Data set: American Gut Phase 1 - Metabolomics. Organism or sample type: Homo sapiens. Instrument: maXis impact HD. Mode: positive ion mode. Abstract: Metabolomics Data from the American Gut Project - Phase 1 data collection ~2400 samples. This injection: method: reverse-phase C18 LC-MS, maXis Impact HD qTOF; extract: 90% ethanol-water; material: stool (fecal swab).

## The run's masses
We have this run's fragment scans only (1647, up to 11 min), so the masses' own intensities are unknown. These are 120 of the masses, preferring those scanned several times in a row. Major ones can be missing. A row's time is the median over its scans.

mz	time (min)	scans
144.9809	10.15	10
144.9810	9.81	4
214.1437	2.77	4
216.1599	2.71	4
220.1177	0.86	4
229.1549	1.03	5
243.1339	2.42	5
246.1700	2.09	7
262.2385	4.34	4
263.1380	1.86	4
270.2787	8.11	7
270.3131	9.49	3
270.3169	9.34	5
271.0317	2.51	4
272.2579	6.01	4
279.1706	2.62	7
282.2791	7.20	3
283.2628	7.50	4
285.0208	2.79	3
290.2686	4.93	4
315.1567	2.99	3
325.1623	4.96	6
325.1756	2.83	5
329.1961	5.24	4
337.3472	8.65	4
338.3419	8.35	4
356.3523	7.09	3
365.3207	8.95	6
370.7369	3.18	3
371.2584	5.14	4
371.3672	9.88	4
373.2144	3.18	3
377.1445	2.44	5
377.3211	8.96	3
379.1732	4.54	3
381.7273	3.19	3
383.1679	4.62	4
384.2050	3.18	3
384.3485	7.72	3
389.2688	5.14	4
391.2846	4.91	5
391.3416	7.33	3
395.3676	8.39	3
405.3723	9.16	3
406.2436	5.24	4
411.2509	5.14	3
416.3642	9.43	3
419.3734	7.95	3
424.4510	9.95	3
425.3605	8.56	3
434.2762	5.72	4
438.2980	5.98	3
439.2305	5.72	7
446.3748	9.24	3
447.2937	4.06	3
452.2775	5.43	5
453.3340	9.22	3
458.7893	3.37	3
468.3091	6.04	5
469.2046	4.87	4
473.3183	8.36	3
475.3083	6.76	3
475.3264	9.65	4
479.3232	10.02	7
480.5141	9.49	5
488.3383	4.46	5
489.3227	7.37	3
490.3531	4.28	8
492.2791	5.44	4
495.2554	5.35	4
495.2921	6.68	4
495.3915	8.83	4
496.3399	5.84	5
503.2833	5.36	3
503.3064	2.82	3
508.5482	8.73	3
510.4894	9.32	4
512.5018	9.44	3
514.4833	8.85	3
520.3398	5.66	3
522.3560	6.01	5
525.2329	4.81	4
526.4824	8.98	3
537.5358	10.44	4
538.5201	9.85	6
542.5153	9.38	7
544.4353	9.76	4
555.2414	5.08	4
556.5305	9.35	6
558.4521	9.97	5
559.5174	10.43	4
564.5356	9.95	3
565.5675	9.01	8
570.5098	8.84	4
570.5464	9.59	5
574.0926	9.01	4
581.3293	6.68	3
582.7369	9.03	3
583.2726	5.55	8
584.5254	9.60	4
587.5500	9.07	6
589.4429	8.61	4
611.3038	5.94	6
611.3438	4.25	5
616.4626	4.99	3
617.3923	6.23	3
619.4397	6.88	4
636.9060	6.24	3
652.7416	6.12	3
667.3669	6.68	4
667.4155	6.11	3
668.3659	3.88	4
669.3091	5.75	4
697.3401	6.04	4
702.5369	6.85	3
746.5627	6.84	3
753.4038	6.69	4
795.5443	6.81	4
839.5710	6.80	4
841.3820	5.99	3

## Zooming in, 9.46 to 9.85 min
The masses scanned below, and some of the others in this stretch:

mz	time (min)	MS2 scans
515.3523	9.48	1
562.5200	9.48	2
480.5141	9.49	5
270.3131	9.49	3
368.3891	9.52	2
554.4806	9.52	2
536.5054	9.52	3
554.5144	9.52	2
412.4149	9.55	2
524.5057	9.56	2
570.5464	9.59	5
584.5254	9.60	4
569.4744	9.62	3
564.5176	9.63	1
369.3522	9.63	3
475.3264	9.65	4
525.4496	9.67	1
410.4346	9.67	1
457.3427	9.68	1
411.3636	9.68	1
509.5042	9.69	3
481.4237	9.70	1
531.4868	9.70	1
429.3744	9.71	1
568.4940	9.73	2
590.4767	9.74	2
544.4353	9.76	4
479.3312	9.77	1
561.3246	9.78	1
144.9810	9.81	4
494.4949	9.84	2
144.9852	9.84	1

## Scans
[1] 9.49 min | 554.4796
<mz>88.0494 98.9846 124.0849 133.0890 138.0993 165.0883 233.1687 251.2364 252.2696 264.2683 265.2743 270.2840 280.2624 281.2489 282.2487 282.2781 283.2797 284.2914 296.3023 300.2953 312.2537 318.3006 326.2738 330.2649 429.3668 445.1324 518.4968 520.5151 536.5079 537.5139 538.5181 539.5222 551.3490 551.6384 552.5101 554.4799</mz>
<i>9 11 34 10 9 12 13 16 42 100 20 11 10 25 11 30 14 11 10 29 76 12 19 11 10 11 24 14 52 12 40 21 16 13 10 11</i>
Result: Composition C33H64NO5+; not identified further. This scan alone may not settle the call.

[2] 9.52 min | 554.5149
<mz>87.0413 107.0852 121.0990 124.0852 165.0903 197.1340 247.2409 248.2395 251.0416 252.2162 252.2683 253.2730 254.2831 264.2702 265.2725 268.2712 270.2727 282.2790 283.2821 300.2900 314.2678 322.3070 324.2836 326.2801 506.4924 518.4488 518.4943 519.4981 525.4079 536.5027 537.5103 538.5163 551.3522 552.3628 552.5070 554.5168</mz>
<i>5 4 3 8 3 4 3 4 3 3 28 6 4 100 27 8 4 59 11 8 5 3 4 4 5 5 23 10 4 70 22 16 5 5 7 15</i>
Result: Composition C34H68NO4+; not identified further. This scan alone may not settle the call.
Annotated peaks: 107.0852 C8H11+; 252.2683 C17H34N+; 282.2790 C18H36NO+; 314.2678 C18H36NO3+; 506.4924 C33H64NO2+ (loss of CH4O2); 536.5027 C34H66NO3+ (loss of H2O); 554.5168 precursor

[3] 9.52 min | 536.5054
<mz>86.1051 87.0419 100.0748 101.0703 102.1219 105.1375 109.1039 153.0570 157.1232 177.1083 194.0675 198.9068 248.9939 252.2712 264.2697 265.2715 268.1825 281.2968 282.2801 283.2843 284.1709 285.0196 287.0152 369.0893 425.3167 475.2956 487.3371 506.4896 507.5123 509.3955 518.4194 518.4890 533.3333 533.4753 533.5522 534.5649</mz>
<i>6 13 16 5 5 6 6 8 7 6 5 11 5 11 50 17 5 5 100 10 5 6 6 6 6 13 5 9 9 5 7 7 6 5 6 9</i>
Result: Best ion formula, uncertain: C34H66NO3+.

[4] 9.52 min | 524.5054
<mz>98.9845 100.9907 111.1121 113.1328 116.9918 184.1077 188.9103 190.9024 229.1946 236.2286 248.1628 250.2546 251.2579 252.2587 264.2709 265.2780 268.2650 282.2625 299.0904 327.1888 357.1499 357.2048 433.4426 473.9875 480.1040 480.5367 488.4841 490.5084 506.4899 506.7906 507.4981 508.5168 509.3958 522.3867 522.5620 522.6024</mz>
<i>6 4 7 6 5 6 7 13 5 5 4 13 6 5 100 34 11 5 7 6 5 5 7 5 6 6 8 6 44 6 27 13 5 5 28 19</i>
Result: Best ion formula, uncertain: C33H66NO3+.

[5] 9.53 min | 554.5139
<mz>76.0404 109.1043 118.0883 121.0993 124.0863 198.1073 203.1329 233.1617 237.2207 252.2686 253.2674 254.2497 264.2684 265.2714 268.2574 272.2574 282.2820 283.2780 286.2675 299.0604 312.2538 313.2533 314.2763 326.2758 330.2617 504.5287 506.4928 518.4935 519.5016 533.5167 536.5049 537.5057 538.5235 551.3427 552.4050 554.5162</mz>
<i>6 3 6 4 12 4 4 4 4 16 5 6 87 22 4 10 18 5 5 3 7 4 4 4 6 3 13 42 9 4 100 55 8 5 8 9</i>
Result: Composition C34H68NO4+; not identified further. This scan alone may not settle the call.

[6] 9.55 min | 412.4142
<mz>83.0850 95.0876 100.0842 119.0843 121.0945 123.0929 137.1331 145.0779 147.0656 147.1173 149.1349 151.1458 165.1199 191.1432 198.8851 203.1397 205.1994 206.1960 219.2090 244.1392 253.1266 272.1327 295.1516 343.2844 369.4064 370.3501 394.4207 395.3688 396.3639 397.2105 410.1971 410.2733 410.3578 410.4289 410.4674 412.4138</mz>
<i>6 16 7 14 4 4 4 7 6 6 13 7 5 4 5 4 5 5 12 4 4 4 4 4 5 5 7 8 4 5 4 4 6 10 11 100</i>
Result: Best ion formula, uncertain: C26H54NO2+. This scan alone may not settle the call.

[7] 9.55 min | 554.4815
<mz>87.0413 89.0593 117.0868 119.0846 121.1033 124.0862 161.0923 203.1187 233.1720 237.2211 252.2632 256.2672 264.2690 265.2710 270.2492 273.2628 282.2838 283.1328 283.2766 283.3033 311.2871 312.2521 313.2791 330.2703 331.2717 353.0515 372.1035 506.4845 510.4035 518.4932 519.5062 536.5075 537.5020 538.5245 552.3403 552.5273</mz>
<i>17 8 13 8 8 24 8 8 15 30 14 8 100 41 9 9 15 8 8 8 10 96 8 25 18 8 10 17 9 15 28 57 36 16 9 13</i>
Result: Low-mass fragments fit 124.0862 C6H10N3+, 119.0846 C9H11+, 89.0593 C4H9O2+.

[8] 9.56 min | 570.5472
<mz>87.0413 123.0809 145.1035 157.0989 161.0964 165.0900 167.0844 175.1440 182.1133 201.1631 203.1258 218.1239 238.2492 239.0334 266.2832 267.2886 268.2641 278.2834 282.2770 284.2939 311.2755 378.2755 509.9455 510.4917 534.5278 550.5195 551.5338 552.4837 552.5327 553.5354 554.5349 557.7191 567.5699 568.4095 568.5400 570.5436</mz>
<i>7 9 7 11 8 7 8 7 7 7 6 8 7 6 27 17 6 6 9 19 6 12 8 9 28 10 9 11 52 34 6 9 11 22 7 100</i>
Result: Composition C35H72NO4+; not identified further. This scan alone may not settle the call.

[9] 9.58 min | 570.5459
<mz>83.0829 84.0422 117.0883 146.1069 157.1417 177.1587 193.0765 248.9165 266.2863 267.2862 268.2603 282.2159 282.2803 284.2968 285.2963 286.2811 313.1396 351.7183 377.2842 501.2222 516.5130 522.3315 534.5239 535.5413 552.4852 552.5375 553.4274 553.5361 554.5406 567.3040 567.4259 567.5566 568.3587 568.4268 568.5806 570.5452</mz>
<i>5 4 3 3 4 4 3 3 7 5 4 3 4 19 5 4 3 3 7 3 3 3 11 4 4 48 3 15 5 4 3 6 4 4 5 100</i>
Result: Best ion formula, uncertain: C35H72NO4+.

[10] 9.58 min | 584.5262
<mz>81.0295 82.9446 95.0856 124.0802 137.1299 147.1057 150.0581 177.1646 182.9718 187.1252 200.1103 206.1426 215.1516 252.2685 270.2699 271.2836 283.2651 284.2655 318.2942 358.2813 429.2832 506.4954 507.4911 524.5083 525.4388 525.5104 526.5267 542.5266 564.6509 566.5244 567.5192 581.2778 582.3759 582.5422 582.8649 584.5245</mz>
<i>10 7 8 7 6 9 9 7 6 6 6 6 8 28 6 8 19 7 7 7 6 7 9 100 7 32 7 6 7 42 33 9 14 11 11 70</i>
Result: Best ion formula, uncertain: C35H70NO5+. This scan alone may not settle the call.

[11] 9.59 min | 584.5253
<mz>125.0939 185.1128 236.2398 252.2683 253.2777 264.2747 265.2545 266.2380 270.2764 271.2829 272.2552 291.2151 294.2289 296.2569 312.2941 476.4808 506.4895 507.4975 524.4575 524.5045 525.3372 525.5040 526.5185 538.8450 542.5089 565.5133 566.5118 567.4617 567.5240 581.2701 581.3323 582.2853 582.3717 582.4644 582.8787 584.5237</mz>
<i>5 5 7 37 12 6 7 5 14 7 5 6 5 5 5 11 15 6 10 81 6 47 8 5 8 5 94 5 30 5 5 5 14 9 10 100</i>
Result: Best ion formula, uncertain: C35H70NO5+. This scan alone may not settle the call.

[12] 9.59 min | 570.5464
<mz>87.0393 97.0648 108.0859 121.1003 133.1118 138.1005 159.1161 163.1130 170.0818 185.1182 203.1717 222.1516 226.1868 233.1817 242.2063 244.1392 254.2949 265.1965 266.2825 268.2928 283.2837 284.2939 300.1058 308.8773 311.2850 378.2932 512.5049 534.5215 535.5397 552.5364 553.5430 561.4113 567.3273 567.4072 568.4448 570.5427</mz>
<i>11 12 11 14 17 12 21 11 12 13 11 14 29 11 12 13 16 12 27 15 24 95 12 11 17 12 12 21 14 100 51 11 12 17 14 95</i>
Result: Best ion formula, uncertain: C35H72NO4+.

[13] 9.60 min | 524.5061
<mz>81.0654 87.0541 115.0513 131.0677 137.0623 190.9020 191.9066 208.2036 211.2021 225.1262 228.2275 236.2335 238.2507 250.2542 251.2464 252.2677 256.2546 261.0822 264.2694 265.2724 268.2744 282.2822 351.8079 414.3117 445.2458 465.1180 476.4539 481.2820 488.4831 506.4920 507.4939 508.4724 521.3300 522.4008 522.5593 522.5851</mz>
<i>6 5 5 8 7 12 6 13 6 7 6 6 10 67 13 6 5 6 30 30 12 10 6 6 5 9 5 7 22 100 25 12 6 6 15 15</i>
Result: Composition C33H66NO3+; not identified further. This scan alone may not settle the call.

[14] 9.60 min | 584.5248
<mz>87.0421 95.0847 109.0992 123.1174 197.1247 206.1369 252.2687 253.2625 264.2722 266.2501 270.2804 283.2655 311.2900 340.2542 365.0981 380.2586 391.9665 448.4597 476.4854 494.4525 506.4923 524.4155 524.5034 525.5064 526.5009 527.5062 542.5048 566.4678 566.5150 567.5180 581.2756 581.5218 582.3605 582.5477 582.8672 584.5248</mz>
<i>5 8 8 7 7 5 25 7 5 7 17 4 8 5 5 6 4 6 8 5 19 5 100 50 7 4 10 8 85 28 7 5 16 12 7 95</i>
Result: Composition C35H70NO5+; not identified further. This scan alone may not settle the call.

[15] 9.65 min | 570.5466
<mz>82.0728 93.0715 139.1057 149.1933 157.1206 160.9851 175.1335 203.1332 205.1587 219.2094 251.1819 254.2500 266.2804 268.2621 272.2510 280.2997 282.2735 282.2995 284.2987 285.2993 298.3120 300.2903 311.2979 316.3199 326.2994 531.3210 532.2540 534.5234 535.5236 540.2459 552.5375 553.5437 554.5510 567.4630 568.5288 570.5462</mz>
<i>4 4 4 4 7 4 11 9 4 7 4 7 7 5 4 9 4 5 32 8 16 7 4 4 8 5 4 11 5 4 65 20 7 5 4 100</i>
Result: Best ion formula, uncertain: C35H72NO4+.

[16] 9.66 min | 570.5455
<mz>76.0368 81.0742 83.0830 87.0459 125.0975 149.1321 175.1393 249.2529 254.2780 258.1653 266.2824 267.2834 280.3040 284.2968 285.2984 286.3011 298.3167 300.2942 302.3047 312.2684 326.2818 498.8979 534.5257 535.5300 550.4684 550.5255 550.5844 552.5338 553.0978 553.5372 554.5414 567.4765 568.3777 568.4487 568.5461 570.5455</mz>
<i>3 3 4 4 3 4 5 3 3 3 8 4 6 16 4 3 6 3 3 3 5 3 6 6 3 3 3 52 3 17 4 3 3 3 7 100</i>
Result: Ion C35H72NO4+, likely [M+H]+ of C35H71NO4; structure open. This scan alone may not settle the call.
Annotated peaks: 149.1321 C11H17+; 266.2824 C18H36N+; 302.3047 C18H40NO2+; 552.5338 C35H70NO3+ (loss of H2O); 570.5455 precursor

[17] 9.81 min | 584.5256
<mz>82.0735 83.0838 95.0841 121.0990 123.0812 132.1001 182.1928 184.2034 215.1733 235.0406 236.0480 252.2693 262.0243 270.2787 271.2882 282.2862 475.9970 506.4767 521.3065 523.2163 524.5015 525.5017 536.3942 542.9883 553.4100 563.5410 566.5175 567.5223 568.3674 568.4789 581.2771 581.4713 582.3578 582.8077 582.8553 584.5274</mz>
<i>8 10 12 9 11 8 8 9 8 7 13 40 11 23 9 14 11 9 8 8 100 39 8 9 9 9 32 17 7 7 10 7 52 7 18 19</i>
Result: Best ion formula, uncertain: C35H70NO5+.

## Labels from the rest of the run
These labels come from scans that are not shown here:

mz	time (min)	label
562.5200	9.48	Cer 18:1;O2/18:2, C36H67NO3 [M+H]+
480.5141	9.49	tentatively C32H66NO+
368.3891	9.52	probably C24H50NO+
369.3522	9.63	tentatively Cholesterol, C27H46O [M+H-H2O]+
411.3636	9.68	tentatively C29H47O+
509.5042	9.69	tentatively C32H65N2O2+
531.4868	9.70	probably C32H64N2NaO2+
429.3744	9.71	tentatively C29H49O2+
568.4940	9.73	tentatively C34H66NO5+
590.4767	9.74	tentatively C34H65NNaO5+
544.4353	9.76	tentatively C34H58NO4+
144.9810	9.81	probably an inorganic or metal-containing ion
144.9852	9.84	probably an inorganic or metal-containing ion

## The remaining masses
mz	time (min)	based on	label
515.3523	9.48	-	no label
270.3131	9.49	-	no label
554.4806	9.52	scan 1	probably C33H64NO5+
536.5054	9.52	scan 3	tentatively C34H66NO3+
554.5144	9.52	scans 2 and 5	probably C34H68NO4+
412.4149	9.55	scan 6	tentatively C26H54NO2+
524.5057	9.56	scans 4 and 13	tentatively C33H66NO3+
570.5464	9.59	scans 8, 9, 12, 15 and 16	probably C35H71NO4 [M+H]+
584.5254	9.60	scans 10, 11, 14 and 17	tentatively C35H70NO5+
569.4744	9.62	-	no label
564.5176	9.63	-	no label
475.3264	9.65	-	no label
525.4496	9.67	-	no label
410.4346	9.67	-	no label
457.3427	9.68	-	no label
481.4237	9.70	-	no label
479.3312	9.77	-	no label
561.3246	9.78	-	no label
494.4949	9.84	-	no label